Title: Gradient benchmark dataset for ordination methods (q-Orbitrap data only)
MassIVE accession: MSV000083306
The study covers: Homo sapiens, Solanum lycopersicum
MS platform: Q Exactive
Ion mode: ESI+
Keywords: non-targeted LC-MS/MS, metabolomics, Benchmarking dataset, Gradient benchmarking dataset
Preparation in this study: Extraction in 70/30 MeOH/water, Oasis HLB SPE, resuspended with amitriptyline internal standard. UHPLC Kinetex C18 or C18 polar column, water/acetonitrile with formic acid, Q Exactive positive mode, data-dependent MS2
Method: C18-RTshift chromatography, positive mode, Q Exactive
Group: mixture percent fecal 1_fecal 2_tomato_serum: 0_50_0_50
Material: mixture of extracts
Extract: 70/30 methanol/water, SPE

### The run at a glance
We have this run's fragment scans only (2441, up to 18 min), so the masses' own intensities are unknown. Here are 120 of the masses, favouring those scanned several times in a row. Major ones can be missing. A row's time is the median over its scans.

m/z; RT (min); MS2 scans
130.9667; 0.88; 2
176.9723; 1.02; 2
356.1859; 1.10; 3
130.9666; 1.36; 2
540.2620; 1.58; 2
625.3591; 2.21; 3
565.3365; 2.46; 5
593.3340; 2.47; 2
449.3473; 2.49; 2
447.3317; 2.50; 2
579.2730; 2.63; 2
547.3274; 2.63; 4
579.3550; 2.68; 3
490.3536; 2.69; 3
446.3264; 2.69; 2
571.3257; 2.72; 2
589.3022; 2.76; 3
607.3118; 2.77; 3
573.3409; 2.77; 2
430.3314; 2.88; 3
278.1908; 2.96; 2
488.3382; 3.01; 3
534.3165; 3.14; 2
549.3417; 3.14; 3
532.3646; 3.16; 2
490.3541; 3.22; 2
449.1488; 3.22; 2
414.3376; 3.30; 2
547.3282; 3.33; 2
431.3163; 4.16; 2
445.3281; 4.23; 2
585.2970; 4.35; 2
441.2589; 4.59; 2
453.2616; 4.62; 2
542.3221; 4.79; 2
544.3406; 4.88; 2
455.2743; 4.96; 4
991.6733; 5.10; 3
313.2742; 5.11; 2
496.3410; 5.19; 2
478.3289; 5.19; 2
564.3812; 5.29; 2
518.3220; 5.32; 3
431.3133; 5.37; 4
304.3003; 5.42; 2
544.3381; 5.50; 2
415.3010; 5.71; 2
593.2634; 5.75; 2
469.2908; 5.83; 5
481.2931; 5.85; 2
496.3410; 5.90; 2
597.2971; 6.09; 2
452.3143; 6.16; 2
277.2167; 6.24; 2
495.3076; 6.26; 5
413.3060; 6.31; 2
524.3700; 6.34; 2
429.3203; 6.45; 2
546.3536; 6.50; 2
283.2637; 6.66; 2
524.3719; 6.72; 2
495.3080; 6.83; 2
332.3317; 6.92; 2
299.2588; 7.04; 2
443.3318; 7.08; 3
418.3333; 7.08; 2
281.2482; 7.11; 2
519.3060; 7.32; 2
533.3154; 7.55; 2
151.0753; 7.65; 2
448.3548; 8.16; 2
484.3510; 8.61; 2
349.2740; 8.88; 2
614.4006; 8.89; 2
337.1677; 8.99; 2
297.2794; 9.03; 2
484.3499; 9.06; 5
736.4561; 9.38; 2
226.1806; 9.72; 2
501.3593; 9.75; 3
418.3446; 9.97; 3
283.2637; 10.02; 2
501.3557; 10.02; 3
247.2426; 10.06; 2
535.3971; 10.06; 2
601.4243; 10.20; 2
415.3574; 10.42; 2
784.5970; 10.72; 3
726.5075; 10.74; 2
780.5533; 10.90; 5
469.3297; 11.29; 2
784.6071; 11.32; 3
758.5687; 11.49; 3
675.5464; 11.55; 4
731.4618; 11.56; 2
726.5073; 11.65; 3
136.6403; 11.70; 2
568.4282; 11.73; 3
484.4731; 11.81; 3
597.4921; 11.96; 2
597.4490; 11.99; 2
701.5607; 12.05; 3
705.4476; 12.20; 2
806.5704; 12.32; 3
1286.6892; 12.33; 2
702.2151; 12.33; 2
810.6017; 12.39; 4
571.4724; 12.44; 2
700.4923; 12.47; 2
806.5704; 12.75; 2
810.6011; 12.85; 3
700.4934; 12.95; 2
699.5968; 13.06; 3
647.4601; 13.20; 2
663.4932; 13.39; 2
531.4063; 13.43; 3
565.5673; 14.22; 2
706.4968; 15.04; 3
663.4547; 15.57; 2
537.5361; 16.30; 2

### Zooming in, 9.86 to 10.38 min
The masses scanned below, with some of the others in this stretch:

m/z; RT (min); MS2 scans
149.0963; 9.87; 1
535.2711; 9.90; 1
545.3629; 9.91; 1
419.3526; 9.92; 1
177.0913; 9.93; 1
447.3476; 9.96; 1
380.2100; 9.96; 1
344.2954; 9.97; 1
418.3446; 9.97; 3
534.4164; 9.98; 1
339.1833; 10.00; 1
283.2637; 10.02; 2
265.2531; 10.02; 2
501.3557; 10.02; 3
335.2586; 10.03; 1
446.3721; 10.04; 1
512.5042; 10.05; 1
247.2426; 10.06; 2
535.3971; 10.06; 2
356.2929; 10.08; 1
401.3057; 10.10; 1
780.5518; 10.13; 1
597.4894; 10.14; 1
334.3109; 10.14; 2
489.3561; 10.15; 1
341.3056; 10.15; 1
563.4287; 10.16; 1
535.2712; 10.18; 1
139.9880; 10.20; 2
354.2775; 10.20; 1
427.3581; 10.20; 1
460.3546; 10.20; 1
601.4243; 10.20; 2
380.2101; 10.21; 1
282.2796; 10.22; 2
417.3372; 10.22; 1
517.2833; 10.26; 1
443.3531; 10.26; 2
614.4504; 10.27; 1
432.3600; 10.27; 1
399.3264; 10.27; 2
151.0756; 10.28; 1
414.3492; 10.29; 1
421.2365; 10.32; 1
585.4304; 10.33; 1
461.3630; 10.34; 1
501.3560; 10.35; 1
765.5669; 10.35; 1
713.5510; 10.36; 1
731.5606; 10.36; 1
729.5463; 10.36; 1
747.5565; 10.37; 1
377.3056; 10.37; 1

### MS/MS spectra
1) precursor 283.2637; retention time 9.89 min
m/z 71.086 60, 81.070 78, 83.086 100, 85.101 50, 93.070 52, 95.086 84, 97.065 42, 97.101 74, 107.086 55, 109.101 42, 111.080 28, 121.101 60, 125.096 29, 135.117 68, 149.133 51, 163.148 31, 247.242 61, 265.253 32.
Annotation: Tentative: FA 18:1 (C18H34O2, [M+H]+). The chain is known only by its carbons and double bonds. (fatty acid).
Fragment ions: 71.086 C5H11+; 81.070 C6H9+; 83.086 C6H11+; 85.101 C6H13+; 93.070 C7H9+; 95.086 C7H11+; 97.065 C6H9O+; 97.101 C7H13+; 107.086 C8H11+; 109.101 C8H13+; 111.080 C7H11O+; 125.096 C8H13O+; 135.117 C10H15+; 149.133 C11H17+; 247.242 C18H31+; 265.253 C18H33O+

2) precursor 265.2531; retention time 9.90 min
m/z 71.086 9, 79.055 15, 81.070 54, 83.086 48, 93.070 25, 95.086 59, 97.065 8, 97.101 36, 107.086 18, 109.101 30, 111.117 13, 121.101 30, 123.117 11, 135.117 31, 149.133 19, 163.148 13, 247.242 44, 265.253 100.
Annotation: Composition C18H33O+; not identified further. Estimated probability 1.00. Class: Fatty Acyls.
Fragment ions: 71.086 C5H11+; 79.055 C6H7+; 81.070 C6H9+; 83.086 C6H11+; 93.070 C7H9+; 95.086 C7H11+; 97.065 C6H9O+; 97.101 C7H13+; 107.086 C8H11+; 109.101 C8H13+; 111.117 C8H15+; 123.117 C9H15+; 135.117 C10H15+; 149.133 C11H17+; 163.148 C12H19+; 247.242 C18H31+; 265.253 C18H33O+ precursor

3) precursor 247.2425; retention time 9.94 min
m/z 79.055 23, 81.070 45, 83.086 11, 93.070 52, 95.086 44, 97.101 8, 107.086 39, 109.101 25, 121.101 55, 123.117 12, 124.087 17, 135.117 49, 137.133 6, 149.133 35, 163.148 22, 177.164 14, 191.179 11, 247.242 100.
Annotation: Appears at about the same time as scan 1, and the two masses fit one molecule, C18H34O2, as [M+H]+ there and [M+H-2H2O]+ here. That would make the ion C18H31+.
Fragment ions: 79.055 C6H7+; 81.070 C6H9+; 83.086 C6H11+; 93.070 C7H9+; 95.086 C7H11+; 97.101 C7H13+; 107.086 C8H11+; 109.101 C8H13+; 123.117 C9H15+; 135.117 C10H15+; 137.133 C10H17+; 149.133 C11H17+; 163.148 C12H19+; 177.164 C13H21+; 191.179 C14H23+; 247.242 C18H31+ precursor

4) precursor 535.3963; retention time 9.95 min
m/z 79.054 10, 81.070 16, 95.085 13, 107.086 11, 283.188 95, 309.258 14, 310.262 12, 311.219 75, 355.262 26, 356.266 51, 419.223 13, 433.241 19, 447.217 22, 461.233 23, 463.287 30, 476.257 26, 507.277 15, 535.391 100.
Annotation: Low-mass fragments fit 107.086 C8H11+, 95.085 C7H11+, 81.070 C6H9+, 79.054 C6H7+. Formula: undetermined. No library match.

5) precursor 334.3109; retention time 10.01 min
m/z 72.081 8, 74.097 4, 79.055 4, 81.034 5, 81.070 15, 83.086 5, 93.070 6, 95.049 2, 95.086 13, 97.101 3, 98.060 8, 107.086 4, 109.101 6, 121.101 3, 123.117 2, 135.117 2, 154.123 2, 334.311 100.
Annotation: Composition C22H40NO+; not identified further. Estimated probability 1.00.
Fragment ions: 72.081 C4H10N+; 74.097 C4H12N+; 79.055 C6H7+; 81.034 C5H5O+; 81.070 C6H9+; 83.086 C6H11+; 93.070 C7H9+; 95.049 C6H7O+; 95.086 C7H11+; 97.101 C7H13+; 98.060 C5H8NO+; 107.086 C8H11+; 109.101 C8H13+; 123.117 C9H15+; 135.117 C10H15+; 154.123 C9H16NO+; 334.311 C22H40NO+ precursor

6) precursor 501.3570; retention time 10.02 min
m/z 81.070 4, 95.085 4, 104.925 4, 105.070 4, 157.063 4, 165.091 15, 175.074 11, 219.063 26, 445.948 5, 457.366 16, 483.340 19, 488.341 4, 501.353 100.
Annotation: Likely formula C29H50O5 ([M+Na]+, ion C29H50NaO5+). Estimated probability 0.80.
Fragment ions: 81.070 C6H9+; 95.085 C7H11+; 105.070 C8H9+; 157.063 C9H10NaO+; 165.091 C10H13O2+; 175.074 C9H12NaO2+; 219.063 C10H12NaO4+; 457.366 C28H50NaO3+; 501.353 C29H50NaO5+ precursor

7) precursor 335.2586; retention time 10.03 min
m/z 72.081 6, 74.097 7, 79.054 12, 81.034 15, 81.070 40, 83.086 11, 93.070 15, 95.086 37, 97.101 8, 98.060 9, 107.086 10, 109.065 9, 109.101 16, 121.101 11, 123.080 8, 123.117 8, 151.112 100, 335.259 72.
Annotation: Composition C21H35O3+; not identified further. Estimated probability 1.00.
Fragment ions: 79.054 C6H7+; 81.034 C5H5O+; 81.070 C6H9+; 83.086 C6H11+; 93.070 C7H9+; 95.086 C7H11+; 97.101 C7H13+; 107.086 C8H11+; 109.065 C7H9O+; 109.101 C8H13+; 123.080 C8H11O+; 123.117 C9H15+; 151.112 C10H15O+; 335.259 C21H35O3+ precursor

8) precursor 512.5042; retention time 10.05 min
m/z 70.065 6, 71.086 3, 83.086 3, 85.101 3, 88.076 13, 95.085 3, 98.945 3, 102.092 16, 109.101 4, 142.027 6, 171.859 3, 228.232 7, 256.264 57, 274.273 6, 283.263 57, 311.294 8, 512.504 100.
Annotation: Composition C32H66NO3+; not identified further. Estimated probability 0.99.
Fragment ions: 70.065 C4H8N+; 71.086 C5H11+; 83.086 C6H11+; 85.101 C6H13+; 88.076 C4H10NO+; 95.085 C7H11+; 102.092 C5H12NO+; 109.101 C8H13+; 228.232 C14H30NO+; 256.264 C16H34NO+; 283.263 C18H35O2+; 311.294 C20H39O2+; 512.504 C32H66NO3+ precursor

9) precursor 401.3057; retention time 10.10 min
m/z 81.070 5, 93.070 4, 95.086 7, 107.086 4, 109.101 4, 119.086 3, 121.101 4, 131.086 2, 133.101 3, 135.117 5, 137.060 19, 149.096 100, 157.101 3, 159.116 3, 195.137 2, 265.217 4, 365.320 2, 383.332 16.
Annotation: Composition C26H41O3+; not identified further. Estimated probability 1.00.
Possible structures for C26H40O3 [M+H]+ (probability): Inecalcitol, CC(CC#CC(C)(C)O)C1CCC2C(=CC=C3CC(O)CC(O)C3)CCCC21C 20%; other 80%
Fragment ions: 81.070 C6H9+; 95.086 C7H11+; 135.117 C10H15+; 137.060 C8H9O2+; 149.096 C10H13O+; 265.217 C17H29O2+

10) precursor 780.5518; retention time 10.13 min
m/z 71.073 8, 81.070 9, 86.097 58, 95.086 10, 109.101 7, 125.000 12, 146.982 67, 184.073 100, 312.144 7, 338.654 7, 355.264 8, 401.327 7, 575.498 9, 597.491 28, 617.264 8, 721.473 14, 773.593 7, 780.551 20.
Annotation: Composition C42H80NNaO8P+; not identified further. Estimated probability 0.99. Class: Glycerophospholipids.
Fragment ions: 81.070 C6H9+; 86.097 C5H12N+; 95.086 C7H11+; 109.101 C8H13+; 146.982 C2H5NaO4P+; 355.264 C24H35O2+; 401.327 C23H45O5+; 780.551 C42H80NNaO8P+ precursor

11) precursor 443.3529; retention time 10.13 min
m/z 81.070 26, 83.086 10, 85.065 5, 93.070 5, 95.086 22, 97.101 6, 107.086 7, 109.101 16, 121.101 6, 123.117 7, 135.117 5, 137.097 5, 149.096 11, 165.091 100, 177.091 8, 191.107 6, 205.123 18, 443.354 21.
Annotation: Composition C29H47O3+; not identified further. Estimated probability 0.99.
Fragment ions: 81.070 C6H9+; 83.086 C6H11+; 85.065 C5H9O+; 93.070 C7H9+; 95.086 C7H11+; 97.101 C7H13+; 107.086 C8H11+; 109.101 C8H13+; 123.117 C9H15+; 135.117 C10H15+; 137.097 C9H13O+; 149.096 C10H13O+; 165.091 C10H13O2+; 177.091 C11H13O2+; 191.107 C12H15O2+; 205.123 C13H17O2+; 443.354 C29H47O3+ precursor

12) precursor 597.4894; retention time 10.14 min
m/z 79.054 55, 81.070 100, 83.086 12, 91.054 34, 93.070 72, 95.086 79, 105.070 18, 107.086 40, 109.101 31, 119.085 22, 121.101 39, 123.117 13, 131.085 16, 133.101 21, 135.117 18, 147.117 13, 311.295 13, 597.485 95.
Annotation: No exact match. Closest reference: DG 36:6 ([M+H-H2O]+ 595.4721), shifted by +2.0157 (+H2). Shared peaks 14, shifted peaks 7. Ion formula C39H65O4+. The scaffold is a hypothesis.
Fragment ions: 79.054 C6H7+; 81.070 C6H9+; 83.086 C6H11+; 91.054 C7H7+; 93.070 C7H9+; 95.086 C7H11+; 105.070 C8H9+; 107.086 C8H11+; 109.101 C8H13+; 119.085 C9H11+; 123.117 C9H15+; 131.085 C10H11+; 133.101 C10H13+; 135.117 C10H15+; 147.117 C11H15+; 597.485 C39H65O4+ precursor

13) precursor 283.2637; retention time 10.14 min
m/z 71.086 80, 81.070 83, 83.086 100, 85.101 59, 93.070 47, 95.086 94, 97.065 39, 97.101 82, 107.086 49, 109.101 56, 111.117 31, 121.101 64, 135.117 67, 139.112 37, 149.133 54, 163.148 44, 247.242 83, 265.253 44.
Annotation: Composition C18H35O2+; not identified further. Estimated probability 1.00.
Fragment ions: 71.086 C5H11+; 81.070 C6H9+; 83.086 C6H11+; 85.101 C6H13+; 93.070 C7H9+; 95.086 C7H11+; 97.065 C6H9O+; 97.101 C7H13+; 107.086 C8H11+; 109.101 C8H13+; 111.117 C8H15+; 135.117 C10H15+; 139.112 C9H15O+; 149.133 C11H17+; 247.242 C18H31+; 265.253 C18H33O+

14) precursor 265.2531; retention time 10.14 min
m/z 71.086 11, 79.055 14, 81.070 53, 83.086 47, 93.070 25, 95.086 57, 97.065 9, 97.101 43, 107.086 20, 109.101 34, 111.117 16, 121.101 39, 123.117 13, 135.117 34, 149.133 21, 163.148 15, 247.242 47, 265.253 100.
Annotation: Composition C18H33O+; not identified further. Estimated probability 1.00.
Fragment ions: 71.086 C5H11+; 79.055 C6H7+; 81.070 C6H9+; 83.086 C6H11+; 93.070 C7H9+; 95.086 C7H11+; 97.065 C6H9O+; 97.101 C7H13+; 107.086 C8H11+; 109.101 C8H13+; 111.117 C8H15+; 123.117 C9H15+; 135.117 C10H15+; 149.133 C11H17+; 163.148 C12H19+; 247.242 C18H31+; 265.253 C18H33O+ precursor

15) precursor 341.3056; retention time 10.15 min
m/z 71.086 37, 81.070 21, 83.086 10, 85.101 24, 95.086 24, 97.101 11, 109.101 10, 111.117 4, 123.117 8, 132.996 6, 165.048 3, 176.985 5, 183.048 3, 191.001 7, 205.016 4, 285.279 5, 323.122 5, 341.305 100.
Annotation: Probably MG 18:0, C21H42O4, as [M+H-H2O]+. Estimated probability 0.89.
Fragment ions: 71.086 C5H11+; 81.070 C6H9+; 83.086 C6H11+; 85.101 C6H13+; 95.086 C7H11+; 97.101 C7H13+; 109.101 C8H13+; 111.117 C8H15+; 123.117 C9H15+; 285.279 C18H37O2+; 341.305 C21H41O3+ precursor

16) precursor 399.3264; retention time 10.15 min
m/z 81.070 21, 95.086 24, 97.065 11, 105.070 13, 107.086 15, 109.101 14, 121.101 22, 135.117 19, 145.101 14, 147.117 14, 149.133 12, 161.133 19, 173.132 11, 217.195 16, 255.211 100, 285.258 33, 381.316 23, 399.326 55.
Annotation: Likely formula C27H42O2 ([M+H]+, ion C27H43O2+). Estimated probability 0.80. Class: Prenol lipids.
Fragment ions: 81.070 C6H9+; 95.086 C7H11+; 97.065 C6H9O+; 105.070 C8H9+; 107.086 C8H11+; 109.101 C8H13+; 135.117 C10H15+; 145.101 C11H13+; 147.117 C11H15+; 149.133 C11H17+; 161.133 C12H17+; 173.132 C13H17+; 217.195 C16H25+; 255.211 C19H27+; 285.258 C21H33+; 381.316 C27H41O+; 399.326 C27H43O2+ precursor

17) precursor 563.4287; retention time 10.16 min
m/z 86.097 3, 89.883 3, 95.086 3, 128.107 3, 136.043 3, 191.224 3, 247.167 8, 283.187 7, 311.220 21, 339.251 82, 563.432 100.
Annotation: Formula: undetermined. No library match.

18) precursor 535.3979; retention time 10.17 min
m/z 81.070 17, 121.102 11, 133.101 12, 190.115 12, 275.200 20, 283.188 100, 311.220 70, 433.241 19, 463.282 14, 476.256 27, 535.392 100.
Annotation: Best ion formula, uncertain: C30H56NaO6+. Estimated probability 0.50.
Fragment ions: 81.070 C6H9+; 133.101 C10H13+; 283.188 C14H28NaO4+; 311.220 C16H32NaO4+; 535.392 C30H56NaO6+ precursor

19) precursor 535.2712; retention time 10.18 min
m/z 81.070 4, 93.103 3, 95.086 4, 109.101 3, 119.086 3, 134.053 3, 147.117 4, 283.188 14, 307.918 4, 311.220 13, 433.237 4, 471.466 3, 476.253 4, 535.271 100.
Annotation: Low-mass fragments fit 147.117 C11H15+, 119.086 C9H11+, 109.101 C8H13+, 95.086 C7H11+, 81.070 C6H9+. Formula: undetermined. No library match.

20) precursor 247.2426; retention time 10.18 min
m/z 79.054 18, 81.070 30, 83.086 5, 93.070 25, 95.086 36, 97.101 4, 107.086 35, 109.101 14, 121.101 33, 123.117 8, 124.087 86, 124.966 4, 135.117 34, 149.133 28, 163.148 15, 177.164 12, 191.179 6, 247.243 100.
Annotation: This mass peaks at the same time as that of scan 1, and the two masses fit one molecule, C18H34O2, as [M+H]+ there and [M+H-2H2O]+ here. So this ion is probably C18H31+.
Possible structures (probability): octadeca-7,9,12-trien-6-ol, CCCCCC=CCC=CC=CC(O)CCCCC as [M+H-H2O]+ 16%; octadeca-9,12,15-trien-8-ol, CCC=CCC=CCC=CC(O)CCCCCCC as [M+H-H2O]+ 8%; octadeca-3,6,9,12-tetraene, CCC=CCC=CCC=CCC=CCCCCC as [M+H]+ 6%; other 70%
Fragment ions: 79.054 C6H7+; 81.070 C6H9+; 83.086 C6H11+; 93.070 C7H9+; 95.086 C7H11+; 97.101 C7H13+; 107.086 C8H11+; 109.101 C8H13+; 123.117 C9H15+; 135.117 C10H15+; 149.133 C11H17+; 163.148 C12H19+; 177.164 C13H21+; 191.179 C14H23+; 247.243 C18H31+ precursor

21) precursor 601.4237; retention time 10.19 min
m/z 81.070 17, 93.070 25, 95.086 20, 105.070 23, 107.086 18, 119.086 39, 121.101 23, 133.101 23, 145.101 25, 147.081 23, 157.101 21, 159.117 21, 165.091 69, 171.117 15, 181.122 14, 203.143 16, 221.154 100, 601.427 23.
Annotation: Composition C40H57O4+; not identified further. Estimated probability 1.00. Class: Prenol lipids.
Fragment ions: 81.070 C6H9+; 93.070 C7H9+; 95.086 C7H11+; 105.070 C8H9+; 107.086 C8H11+; 119.086 C9H11+; 133.101 C10H13+; 145.101 C11H13+; 147.081 C10H11O+; 157.101 C12H13+; 159.117 C12H15+; 165.091 C10H13O2+; 171.117 C13H15+; 181.122 C11H17O2+; 203.143 C14H19O+; 221.154 C14H21O2+; 601.427 C40H57O4+ precursor

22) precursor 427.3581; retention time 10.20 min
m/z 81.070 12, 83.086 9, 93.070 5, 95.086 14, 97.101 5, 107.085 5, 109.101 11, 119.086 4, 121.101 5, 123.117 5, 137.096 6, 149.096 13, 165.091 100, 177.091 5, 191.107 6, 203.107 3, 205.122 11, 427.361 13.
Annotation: Composition C29H47O2+; not identified further. Estimated probability 0.99. Class: Prenol lipids.
Fragment ions: 81.070 C6H9+; 83.086 C6H11+; 93.070 C7H9+; 95.086 C7H11+; 97.101 C7H13+; 107.085 C8H11+; 109.101 C8H13+; 119.086 C9H11+; 123.117 C9H15+; 137.096 C9H13O+; 149.096 C10H13O+; 165.091 C10H13O2+; 177.091 C11H13O2+; 191.107 C12H15O2+; 205.122 C13H17O2+; 427.361 C29H47O2+ precursor

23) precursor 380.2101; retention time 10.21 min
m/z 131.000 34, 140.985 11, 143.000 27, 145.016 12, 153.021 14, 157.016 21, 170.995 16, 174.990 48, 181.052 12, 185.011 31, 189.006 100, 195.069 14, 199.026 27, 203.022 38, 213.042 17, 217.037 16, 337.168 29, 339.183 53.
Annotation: Reads as metal adduct ion. Estimated probability 0.87.

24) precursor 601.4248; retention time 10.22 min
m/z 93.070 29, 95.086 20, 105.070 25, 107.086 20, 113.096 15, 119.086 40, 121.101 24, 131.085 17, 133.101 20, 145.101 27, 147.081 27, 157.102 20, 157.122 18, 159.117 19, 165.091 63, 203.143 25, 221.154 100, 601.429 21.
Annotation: Composition C40H57O4+; not identified further. Estimated probability 1.00. Class: Prenol lipids.
Fragment ions: 93.070 C7H9+; 95.086 C7H11+; 105.070 C8H9+; 107.086 C8H11+; 113.096 C7H13O+; 119.086 C9H11+; 131.085 C10H11+; 133.101 C10H13+; 145.101 C11H13+; 147.081 C10H11O+; 157.102 C12H13+; 157.122 C9H17O2+; 159.117 C12H15+; 165.091 C10H13O2+; 203.143 C14H19O+; 221.154 C14H21O2+; 601.429 C40H57O4+ precursor

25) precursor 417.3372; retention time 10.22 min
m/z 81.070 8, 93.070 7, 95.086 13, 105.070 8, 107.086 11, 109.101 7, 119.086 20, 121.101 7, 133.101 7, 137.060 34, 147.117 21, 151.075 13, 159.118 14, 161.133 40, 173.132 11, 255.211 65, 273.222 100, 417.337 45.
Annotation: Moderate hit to Tigogenin, CC1CCC2(OC1)OC1CC3C4CCC5CC(O)CCC5(C)C4CCC3(C)C1C2C; C27H44O3 as [M+H]+. The formula is firmer than the structure.
Fragment ions: 81.070 C6H9+; 93.070 C7H9+; 95.086 C7H11+; 105.070 C8H9+; 107.086 C8H11+; 109.101 C8H13+; 119.086 C9H11+; 133.101 C10H13+; 147.117 C11H15+; 159.118 C12H15+; 161.133 C12H17+; 173.132 C13H17+; 255.211 C19H27+; 273.222 C19H29O+; 417.337 C27H45O3+ precursor

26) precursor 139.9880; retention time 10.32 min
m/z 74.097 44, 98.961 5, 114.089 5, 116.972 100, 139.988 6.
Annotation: Reads as inorganic or metal-containing ion. Estimated probability 0.80.

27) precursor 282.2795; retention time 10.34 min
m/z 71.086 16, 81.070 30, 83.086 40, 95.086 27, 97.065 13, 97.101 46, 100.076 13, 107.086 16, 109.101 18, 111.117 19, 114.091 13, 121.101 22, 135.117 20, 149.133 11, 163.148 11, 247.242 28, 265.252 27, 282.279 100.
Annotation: Tentatively the lipid FA 18:1 amide (C18H35NO, [M+H]+). Estimated probability 0.51.
Fragment ions: 71.086 C5H11+; 81.070 C6H9+; 83.086 C6H11+; 95.086 C7H11+; 97.065 C6H9O+; 97.101 C7H13+; 100.076 C5H10NO+; 107.086 C8H11+; 109.101 C8H13+; 111.117 C8H15+; 114.091 C6H12NO+; 135.117 C10H15+; 149.133 C11H17+; 247.242 C18H31+; 265.252 C18H33O+; 282.279 C18H36NO+ precursor

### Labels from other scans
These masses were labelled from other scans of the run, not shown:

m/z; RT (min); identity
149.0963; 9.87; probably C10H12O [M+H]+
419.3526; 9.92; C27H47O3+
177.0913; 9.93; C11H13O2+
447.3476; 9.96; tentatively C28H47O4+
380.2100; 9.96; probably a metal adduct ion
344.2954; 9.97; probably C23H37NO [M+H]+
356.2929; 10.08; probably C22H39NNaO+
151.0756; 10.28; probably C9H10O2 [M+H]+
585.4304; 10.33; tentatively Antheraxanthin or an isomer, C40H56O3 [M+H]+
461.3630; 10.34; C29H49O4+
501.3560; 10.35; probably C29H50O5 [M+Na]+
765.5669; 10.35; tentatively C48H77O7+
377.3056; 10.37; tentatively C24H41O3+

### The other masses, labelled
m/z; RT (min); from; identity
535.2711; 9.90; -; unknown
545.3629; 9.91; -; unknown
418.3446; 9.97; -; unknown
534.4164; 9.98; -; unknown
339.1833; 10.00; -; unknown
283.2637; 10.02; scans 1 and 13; tentatively FA 18:1 or an isomer, C18H34O2 [M+H]+
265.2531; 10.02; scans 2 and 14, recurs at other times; C18H33O+ (perhaps background, or a peak's tail)
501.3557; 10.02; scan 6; probably C29H50O5 [M+Na]+
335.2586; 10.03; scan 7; C21H35O3+
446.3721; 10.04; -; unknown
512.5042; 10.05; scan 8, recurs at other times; C32H66NO3+ (perhaps background, or a peak's tail)
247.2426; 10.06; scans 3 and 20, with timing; probably [M+H-2H2O]+ of the molecule that gives 283.2637 (tentatively FA 18:1 or an isomer)
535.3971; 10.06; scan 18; tentatively C30H56NaO6+
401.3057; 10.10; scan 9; C26H41O3+
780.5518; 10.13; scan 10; C42H80NNaO8P+
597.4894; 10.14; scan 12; C39H65O4+
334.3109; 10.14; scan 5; C22H40NO+
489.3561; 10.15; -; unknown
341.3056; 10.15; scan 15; likely MG 18:0, C21H42O4 [M+H-H2O]+
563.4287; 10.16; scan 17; unknown
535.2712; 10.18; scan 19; unknown
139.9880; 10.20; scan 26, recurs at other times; probably an inorganic or metal-containing ion (perhaps background, or a peak's tail)
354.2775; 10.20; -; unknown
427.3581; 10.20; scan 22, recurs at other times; C29H47O2+ (perhaps background, or a peak's tail)
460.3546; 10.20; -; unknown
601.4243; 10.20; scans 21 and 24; C40H57O4+
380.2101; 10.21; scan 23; probably a metal adduct ion
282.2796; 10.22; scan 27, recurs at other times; tentatively FA 18:1 amide, C18H35NO [M+H]+, usually a lab contaminant (perhaps background, or a peak's tail)
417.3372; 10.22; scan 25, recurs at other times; tentatively Tigogenin or an isomer, C27H44O3 [M+H]+ (perhaps background, or a peak's tail)
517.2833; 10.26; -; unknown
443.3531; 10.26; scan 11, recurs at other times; C29H47O3+ (perhaps background, or a peak's tail)
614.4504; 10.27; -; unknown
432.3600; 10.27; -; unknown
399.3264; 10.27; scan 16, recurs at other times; probably C27H42O2 [M+H]+ (perhaps background, or a peak's tail)
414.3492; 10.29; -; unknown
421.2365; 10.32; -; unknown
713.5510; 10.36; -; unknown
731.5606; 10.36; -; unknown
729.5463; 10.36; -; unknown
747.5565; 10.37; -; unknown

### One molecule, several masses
- At 10.02 min, 2 masses probably come from one molecule, tentatively FA 18:1 or an isomer (C18H34O2): 283.2637 [M+H]+ and 247.2426 [M+H-2H2O]+.